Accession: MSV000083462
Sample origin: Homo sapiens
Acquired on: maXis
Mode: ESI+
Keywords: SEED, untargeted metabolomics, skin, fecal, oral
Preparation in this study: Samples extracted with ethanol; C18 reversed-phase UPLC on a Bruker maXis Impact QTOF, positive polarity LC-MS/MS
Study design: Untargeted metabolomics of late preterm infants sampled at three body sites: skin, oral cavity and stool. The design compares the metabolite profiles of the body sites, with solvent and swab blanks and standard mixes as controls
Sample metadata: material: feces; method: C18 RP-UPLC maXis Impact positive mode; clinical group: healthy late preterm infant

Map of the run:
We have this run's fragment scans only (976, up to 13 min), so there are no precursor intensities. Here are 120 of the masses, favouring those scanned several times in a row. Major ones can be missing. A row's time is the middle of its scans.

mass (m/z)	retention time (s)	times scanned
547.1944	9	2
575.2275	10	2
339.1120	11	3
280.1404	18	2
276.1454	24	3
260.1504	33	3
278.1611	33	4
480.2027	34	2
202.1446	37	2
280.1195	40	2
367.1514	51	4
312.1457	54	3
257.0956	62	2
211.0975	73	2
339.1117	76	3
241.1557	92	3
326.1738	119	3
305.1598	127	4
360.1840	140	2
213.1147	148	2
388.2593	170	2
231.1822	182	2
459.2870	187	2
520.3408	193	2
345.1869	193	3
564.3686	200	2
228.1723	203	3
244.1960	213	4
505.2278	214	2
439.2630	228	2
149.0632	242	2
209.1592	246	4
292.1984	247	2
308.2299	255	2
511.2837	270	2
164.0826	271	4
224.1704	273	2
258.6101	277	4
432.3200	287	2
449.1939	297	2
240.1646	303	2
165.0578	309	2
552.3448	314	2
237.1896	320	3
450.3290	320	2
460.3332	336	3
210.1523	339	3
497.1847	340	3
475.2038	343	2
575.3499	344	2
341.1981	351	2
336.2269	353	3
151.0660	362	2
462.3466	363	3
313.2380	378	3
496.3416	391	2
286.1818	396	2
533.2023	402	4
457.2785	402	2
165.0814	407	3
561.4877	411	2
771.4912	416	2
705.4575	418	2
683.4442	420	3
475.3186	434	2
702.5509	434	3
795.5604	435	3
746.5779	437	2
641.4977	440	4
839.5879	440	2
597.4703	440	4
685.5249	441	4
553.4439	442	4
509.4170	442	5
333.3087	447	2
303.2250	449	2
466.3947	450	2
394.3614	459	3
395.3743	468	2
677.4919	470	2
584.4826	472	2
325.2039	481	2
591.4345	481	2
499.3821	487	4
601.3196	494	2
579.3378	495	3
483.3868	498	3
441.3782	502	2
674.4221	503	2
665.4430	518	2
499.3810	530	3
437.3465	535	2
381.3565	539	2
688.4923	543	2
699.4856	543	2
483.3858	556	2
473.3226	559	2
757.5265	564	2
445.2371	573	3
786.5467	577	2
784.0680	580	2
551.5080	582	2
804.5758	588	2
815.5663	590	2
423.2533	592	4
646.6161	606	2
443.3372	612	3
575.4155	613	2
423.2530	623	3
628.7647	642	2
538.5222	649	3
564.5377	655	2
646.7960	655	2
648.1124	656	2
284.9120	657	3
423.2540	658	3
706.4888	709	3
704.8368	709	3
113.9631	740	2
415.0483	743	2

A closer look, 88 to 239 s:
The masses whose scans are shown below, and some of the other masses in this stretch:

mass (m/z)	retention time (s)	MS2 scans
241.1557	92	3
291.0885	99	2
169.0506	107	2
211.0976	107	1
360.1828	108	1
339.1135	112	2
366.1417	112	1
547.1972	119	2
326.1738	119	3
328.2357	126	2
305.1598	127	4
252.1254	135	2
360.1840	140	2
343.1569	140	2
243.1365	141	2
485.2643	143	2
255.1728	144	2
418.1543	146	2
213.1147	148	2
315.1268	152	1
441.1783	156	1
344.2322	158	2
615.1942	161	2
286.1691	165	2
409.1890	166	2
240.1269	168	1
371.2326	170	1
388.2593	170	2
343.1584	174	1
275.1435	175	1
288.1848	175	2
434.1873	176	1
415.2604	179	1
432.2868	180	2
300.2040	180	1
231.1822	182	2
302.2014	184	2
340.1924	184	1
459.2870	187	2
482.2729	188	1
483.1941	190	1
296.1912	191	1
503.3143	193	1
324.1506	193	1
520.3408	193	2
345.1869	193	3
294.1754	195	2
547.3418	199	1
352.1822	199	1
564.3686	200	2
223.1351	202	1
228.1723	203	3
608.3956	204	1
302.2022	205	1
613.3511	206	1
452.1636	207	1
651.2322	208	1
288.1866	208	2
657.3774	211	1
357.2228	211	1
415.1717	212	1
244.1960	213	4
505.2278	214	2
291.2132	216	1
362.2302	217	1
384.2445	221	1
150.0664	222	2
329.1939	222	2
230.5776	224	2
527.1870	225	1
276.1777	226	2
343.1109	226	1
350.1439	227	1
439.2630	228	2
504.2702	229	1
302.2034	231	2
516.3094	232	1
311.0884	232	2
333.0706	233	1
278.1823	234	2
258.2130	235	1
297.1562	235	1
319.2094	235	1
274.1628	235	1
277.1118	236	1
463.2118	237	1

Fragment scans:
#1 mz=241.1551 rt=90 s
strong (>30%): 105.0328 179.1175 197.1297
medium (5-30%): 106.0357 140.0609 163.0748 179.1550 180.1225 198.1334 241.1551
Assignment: Tentative formulas, best first: C12H21N2O3+, score 0.59. The first would be C12H20N2O3 as [M+H]+. Under C12H21N2O3+: assigned ions: 197.1297 C10H17N2O2+, 179.1550 C11H19N2+, 179.1175 C10H15N2O+, 163.0748 C10H11O2+, 105.0328 C7H5O+.

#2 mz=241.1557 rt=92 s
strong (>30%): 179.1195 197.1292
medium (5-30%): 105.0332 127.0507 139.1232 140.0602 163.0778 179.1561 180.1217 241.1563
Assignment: Tentative composition C12H21N2O3+. The call may need more than this one scan. (p = 0.59).
Peaks:
  105.0332: C7H5O+
  127.0507: C5H7N2O2+
  139.1232: C8H15N2+
  179.1195: C10H15N2O+
  197.1292: C10H17N2O2+
  241.1563: precursor
Possible structures for C12H20N2O3 [M+H]+ (probability):
  CCC(C)C(NC(=O)C1=NCCCC1)C(=O)O (in silico) (7%)
  CC(C)CC(NC(=O)C1=NCCCC1)C(=O)O (in silico) (3%)
  something else (90%)

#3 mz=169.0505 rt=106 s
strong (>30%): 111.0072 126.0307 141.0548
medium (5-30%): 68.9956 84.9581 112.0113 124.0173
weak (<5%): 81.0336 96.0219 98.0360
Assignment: [M+H]+ of C8H8O4; best candidate, uncertain: 2,6-Dimethoxyquinone, COC1=CC(=O)C=C(OC)C1=O. (p = 0.60).
Peaks:
  81.0336: C5H5O+
  111.0072: C5H3O3+
  126.0307: C6H6O3+•
  141.0548: C7H9O3+
Possible structures for C8H8O4 [M+H]+ (probability):
  2,6-Dimethoxyquinone, COC1=CC(=O)C=C(OC)C1=O (60%)
  2,5-Dimethoxy-1,4-benzoquinone, COC1=CC(=O)C(OC)=CC1=O (14%)
  4,5-dimethoxycyclohexa-3,5-diene-1,2-dione, COC1=CC(=O)C(=O)C=C1OC (5%)
  3,5-dimethoxycyclohexa-3,5-diene-1,2-dione, COC1=CC(=O)C(=O)C(OC)=C1 (4%)
  something else (17%)

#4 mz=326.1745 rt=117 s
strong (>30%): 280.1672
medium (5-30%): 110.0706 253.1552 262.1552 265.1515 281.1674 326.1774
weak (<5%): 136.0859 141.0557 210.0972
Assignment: Ion C15H24N3O5+, likely [M+H]+ of C15H23N3O5; structure open. (p = 0.81).
Peaks:
  110.0706: C5H8N3+
  136.0859: C7H10N3+
  141.0557: C7H9O3+
  253.1552: C13H21N2O3+
  262.1552: C14H20N3O2+
  280.1672: C14H22N3O3+
Possible structures for C15H23N3O5 [M+H]+ (probability):
  O=C(O)CCCCCCCC(=O)NC(Cc1cnc[nH]1)C(=O)O (in silico) (20%)
  something else (80%)

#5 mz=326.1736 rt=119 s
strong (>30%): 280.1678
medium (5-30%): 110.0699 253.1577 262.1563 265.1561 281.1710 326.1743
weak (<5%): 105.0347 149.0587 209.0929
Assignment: Ion C15H24N3O5+, likely [M+H]+ of C15H23N3O5; structure open. (p = 0.81). Likely class: Carboxylic acids and derivatives.
Peaks:
  262.1563: C14H20N3O2+
  265.1561: C14H21N2O3+
  280.1678: C14H22N3O3+
  326.1743: precursor
Possible structures for C15H23N3O5 [M+H]+ (probability):
  O=C(O)CCCCCCCC(=O)NC(Cc1cnc[nH]1)C(=O)O (in silico) (20%)
  something else (80%)

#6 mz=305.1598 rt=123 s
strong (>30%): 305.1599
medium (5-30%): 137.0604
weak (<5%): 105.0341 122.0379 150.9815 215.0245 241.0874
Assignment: [M+Na]+ of C12H26O7, probably Hexaethylene glycol, OCCOCCOCCOCCOCCOCCO. This ion alone may not settle the call. (p = 0.74).
Peaks:
  105.0341: C7H5O+
  137.0604: C8H9O2+
  305.1599: precursor

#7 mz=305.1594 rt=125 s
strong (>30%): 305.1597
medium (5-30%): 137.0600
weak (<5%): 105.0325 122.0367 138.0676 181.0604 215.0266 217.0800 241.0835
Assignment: [M+Na]+ of C12H26O7, probably Hexaethylene glycol, OCCOCCOCCOCCOCCOCCO. This ion alone may not settle the call. (p = 0.78).
Peaks:
  137.0600: C8H9O2+
  138.0676: C8H10O2+•
  305.1597: precursor

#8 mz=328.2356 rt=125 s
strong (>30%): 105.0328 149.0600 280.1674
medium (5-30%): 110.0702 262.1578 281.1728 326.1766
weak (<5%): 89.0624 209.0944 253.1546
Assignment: Unknown.

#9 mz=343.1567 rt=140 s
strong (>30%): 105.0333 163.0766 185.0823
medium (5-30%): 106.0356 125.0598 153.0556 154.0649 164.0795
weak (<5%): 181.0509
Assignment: [M+H]+ of C20H22O5; best candidate, uncertain: Di(propylene glycol) dibenzoate, CC(COCC(C)OC(=O)c1ccccc1)OC(=O)c1ccccc1. (p = 0.58).
Peaks:
  105.0333: C7H5O+
  125.0598: C7H9O2+
  153.0556: C8H9O3+
  163.0766: C10H11O2+
  185.0823: C9H13O4+
Possible structures for C20H22O5 [M+H]+ (probability):
  Di(propylene glycol) dibenzoate, CC(COCC(C)OC(=O)c1ccccc1)OC(=O)c1ccccc1 (58%)
  2-(2-benzoyloxypropoxy)propyl benzoate, CC(COC(=O)c1ccccc1)OCC(C)OC(=O)c1ccccc1 (11%)
  3-(3-benzoyloxypropoxy)propyl benzoate, O=C(OCCCOCCCOC(=O)c1ccccc1)c1ccccc1 (10%)
  2-(1-benzoyloxypropan-2-yloxy)propyl benzoate, CC(COC(=O)c1ccccc1)OC(C)COC(=O)c1ccccc1 (9%)
  something else (12%)

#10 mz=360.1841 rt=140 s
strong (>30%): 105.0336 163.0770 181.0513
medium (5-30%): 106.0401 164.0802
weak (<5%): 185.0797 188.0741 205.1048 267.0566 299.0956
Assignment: The ion is C20H26NO5+. This scan alone may not settle the call. (p = 0.92).
Peaks:
  105.0336: C7H5O+
  181.0513: C12H7NO+•

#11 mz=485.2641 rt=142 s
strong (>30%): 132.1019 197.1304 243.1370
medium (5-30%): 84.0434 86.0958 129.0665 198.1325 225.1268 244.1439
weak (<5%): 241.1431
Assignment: Tentative composition C22H37N4O8+. (p = 0.90). Likely class: Carboxylic acids and derivatives.
Peaks:
  86.0958: C5H12N+
  129.0665: C5H9N2O2+
  132.1019: C6H14NO2+
  225.1268: C16H17O+
  241.1431: C13H21O4+
  244.1439: C14H18N3O+

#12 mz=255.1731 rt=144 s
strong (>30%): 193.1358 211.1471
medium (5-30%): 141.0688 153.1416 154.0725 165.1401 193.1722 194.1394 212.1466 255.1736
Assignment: Tentative composition C13H23N2O3+. This scan alone may not settle the call. Much of the strong signal is not assigned to this ion.

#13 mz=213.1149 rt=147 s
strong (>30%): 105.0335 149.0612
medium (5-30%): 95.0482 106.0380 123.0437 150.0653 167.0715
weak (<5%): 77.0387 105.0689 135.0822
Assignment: Ion C11H17O4+, likely [M+H]+ of C11H16O4; structure open. This scan alone may not settle the call. (p = 0.71).
Peaks:
  77.0387: C6H5+
  95.0482: C6H7O+
  105.0335: C7H5O+
  105.0689: C8H9+
  123.0437: C7H7O2+
  149.0612: C9H9O2+
  167.0715: C9H11O3+
Possible structures for C11H16O4 [M+H]+ (probability):
  4-(3-hydroxypropyl)-2,6-dimethoxyphenol, COc1cc(CCCO)cc(OC)c1O (9%)
  2-[2-hydroxyethoxy(phenyl)methoxy]ethanol, OCCOC(OCCO)c1ccccc1 (3%)
  something else (88%)

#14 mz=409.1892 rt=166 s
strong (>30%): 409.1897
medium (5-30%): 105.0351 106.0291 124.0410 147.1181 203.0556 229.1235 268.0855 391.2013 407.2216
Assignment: Mass differences fit C6H12O6 to 229.1235. Small ions: 147.1181 C11H15+.

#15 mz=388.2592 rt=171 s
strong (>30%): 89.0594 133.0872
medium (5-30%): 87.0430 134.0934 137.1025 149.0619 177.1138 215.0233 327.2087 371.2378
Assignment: [M+NH4]+ of C16H34O9, probably Octaethylene glycol, OCCOCCOCCOCCOCCOCCOCCOCCO. (p = 0.88). Likely class: Organooxygen compounds.
Peaks:
  87.0430: C4H7O2+
  89.0594: C4H9O2+ (piece *CCOCCO)
  133.0872: C6H13O3+ (piece *CCOCCOCCO)
  177.1138: C8H17O4+ (piece *CCOCCOCCOCCO)
Possible structures for C16H34O9 [M+NH4]+ (probability):
  Octaethylene glycol, OCCOCCOCCOCCOCCOCCOCCOCCO (88%)
  something else (12%)

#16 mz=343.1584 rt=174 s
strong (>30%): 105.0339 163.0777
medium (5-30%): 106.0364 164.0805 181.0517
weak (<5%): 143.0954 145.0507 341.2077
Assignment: The ion is C20H23O5+. This scan alone may not settle the call. Much of the strong signal is not assigned to this ion.

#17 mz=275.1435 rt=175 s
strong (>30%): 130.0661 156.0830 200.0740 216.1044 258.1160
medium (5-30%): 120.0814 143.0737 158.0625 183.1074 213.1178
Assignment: Mass differences fit NH3 to 258.1160.

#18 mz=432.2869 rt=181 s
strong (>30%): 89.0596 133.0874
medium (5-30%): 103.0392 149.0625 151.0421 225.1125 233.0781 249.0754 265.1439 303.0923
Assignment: Tentative composition C24H38N3O4+. (p = 0.79).
Peaks:
  103.0392: C4H7O3+
  225.1125: C12H17O4+
  233.0781: C11H11N3O3+•
  249.0754: C11H11N3O4+•
  265.1439: C15H21O4+

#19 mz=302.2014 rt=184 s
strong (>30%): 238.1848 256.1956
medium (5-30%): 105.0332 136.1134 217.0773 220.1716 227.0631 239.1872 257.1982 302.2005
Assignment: Mass differences fit CH2O2 to 256.1956, CH2O2 + H2O to 238.1848. Small ions: 136.1134 C9H14N+.

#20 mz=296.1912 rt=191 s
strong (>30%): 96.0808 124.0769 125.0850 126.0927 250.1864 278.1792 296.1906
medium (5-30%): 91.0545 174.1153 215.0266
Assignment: Mass differences fit H2O to 278.1792. Small ions: 96.0808 C6H10N+, 91.0545 C7H7+.

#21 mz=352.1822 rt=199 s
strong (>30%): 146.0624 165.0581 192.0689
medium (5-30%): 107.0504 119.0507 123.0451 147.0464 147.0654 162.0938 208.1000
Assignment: Small ions: 123.0451 C7H7O2+, 107.0504 C7H7O+. Tentative formulas, best first: C15H30NO6S+, score 0.50.

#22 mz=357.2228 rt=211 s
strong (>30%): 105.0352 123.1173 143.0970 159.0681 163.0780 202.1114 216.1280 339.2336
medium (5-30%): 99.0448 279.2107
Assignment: Small ions: 123.1173 C9H15+, 99.0448 C5H7O2+.

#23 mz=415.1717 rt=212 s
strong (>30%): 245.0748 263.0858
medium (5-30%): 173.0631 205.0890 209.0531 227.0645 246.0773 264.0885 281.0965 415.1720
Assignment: Tentative formulas, best first: C22H27N2O4S+, score 0.40.

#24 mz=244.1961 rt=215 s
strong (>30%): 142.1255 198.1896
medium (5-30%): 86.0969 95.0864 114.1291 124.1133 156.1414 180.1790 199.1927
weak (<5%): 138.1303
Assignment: Mass differences fit CH2O2 to 198.1896.

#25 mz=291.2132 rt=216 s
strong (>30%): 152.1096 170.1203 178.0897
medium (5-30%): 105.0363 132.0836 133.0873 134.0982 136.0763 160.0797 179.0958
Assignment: No annotation.

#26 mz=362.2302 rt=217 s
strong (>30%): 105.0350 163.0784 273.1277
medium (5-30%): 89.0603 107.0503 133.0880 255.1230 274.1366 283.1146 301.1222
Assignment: Small ions: 107.0503 C7H7O+, 89.0603 C4H9O2+.

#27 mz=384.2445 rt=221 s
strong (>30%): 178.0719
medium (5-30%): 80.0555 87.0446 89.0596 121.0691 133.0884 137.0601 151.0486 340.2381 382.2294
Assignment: Small ions: 89.0596 C4H9O2+, 87.0446 C4H7O2+.

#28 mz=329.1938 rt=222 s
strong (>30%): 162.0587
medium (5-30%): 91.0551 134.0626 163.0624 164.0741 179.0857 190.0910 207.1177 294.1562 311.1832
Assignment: Mass differences fit H2O to 311.1832, H2O + NH3 to 294.1562. Small ions: 91.0551 C7H7+.

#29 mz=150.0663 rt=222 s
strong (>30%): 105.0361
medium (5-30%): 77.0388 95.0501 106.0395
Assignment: Ion C7H8N3O+, likely [M+H]+ of C7H7N3O; structure open. Much of the strong signal is not assigned to this ion.

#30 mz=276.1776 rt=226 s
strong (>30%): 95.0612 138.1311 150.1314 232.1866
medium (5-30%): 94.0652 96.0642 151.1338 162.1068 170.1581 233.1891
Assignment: Mass differences fit CO2 to 232.1866. Small ions: 94.0652 C6H8N+.

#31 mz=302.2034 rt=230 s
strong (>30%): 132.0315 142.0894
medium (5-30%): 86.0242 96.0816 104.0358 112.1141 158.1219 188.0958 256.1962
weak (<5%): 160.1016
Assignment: Mass differences fit CH2O2 to 256.1962. Small ions: 96.0816 C6H10N+, 86.0242 C3H4NO2+.

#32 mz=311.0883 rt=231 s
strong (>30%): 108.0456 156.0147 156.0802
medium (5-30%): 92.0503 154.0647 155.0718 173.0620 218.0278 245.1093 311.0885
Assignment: Small ions: 108.0456 C6H6NO+, 92.0503 C6H6N+.

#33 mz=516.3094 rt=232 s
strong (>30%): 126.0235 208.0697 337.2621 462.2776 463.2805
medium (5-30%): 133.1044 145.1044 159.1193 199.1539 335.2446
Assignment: Tentative composition C26H47NO7P+. (p = 0.61).
Peaks:
  337.2621: C20H35NO3+•
  462.2776: C26H41NO4P+
Possible structures for C26H46NO7P [M+H]+ (probability):
  N-(2-phosphonoethyl)cholamide, CC(CCC(=O)NCCP(=O)(O)O)C1CCC2C3C(O)CC4CC(O)CCC4(C)C3CC(O)C12C (40%)
  CCP(=O)(O)ONC(=O)CCC(C)C1CCC2C3C(O)CC4CC(O)CCC4(C)C3CC(O)C12C (5%)
  something else (55%)

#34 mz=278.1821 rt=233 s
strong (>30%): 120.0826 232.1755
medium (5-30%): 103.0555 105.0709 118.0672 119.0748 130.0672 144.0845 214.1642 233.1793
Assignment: Mass differences fit CH2O2 to 232.1755, CH2O2 + H2O to 214.1642.

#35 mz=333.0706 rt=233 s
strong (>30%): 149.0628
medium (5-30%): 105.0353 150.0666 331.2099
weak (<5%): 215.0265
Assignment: Tentative formulas, best first: C11H17N4O4S2+, score 0.09.

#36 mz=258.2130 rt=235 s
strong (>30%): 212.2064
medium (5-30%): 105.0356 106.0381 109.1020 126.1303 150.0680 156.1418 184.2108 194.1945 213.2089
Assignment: Mass differences fit CH2O2 to 212.2064, CH2O2 + H2O to 194.1945.

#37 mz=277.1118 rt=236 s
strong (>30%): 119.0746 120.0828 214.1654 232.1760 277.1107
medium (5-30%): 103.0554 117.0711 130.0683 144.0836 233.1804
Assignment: Small ions: 117.0711 C9H9+, 103.0554 C8H7+.

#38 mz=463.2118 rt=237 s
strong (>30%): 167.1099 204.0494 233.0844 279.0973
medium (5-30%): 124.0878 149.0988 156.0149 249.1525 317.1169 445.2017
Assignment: Mass differences fit H2O to 445.2017.

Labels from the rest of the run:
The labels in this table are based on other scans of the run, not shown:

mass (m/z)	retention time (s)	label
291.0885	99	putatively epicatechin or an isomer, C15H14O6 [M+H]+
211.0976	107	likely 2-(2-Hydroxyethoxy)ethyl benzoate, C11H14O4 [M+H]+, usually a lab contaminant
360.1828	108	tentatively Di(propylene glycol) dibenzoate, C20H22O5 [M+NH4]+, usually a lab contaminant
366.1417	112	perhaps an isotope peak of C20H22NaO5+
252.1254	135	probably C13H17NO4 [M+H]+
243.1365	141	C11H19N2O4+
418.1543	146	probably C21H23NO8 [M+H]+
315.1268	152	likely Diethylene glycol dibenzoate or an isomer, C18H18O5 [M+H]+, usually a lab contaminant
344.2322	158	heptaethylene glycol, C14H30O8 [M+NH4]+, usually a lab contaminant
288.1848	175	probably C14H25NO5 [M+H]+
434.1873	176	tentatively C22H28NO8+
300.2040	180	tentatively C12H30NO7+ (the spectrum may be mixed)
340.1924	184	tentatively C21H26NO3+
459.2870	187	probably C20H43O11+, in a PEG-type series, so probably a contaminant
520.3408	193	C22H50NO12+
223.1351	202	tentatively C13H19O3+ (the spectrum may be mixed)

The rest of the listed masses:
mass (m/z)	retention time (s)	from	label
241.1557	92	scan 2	tentatively C12H21N2O3+
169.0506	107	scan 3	tentatively 2,6-Dimethoxyquinone, C8H8O4 [M+H]+
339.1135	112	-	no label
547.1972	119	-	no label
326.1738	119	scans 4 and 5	probably C15H23N3O5 [M+H]+
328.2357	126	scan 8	no label
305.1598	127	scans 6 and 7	likely Hexaethylene glycol, C12H26O7 [M+Na]+, usually a lab contaminant
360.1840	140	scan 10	probably C20H26NO5+
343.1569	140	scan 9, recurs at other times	tentatively Di(propylene glycol) dibenzoate, C20H22O5 [M+H]+, usually a lab contaminant (perhaps background, or a peak's tail)
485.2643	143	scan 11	tentatively C22H37N4O8+
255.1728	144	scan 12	tentatively C13H23N2O3+ (the spectrum may be mixed)
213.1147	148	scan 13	probably C11H16O4 [M+H]+
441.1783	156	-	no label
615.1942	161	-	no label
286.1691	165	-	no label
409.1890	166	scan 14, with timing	probably [M+K]+ of the molecule that gives 388.2593 (likely Octaethylene glycol), usually a lab contaminant
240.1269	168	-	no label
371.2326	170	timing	probably [M+H]+ of the molecule that gives 388.2593 (likely Octaethylene glycol), usually a lab contaminant
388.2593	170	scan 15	likely Octaethylene glycol, C16H34O9 [M+NH4]+, usually a lab contaminant
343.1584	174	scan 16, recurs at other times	probably C20H23O5+ (the spectrum may be mixed) (perhaps background, or a peak's tail)
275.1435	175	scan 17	no label
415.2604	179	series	probably an ethoxylated polymer, in a series with steps of C2H4O
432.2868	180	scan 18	tentatively C24H38N3O4+
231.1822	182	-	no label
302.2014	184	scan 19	no label
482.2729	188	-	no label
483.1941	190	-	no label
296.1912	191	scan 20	no label
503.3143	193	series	probably an ethoxylated polymer, in a series with steps of C2H4O
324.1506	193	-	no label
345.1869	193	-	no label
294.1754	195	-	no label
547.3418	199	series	probably an ethoxylated polymer, in a series with steps of C2H4O
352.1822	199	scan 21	no label
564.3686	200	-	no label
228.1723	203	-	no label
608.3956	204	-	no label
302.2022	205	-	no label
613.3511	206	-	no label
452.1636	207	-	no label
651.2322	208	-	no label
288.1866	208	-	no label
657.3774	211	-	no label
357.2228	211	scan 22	no label
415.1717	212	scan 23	no label
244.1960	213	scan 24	no label
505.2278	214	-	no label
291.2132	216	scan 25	no label
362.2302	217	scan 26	no label
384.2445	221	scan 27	no label
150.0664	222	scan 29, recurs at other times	probably C7H7N3O [M+H]+ (the spectrum may be mixed) (perhaps background, or a peak's tail)
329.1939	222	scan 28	no label
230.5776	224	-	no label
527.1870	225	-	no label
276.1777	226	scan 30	no label
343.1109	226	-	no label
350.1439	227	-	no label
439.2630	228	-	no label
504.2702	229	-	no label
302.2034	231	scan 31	no label
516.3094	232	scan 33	tentatively C26H47NO7P+
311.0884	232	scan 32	no label
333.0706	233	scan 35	no label
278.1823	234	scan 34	no label
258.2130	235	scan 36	no label
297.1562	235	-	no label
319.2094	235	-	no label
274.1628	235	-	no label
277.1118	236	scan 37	no label
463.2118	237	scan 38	no label

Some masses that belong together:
- At 170 s, 3 masses probably come from one molecule, likely Octaethylene glycol (C16H34O9), usually a lab contaminant: 388.2593 [M+NH4]+, 371.2326 [M+H]+ and 409.1890 [M+K]+.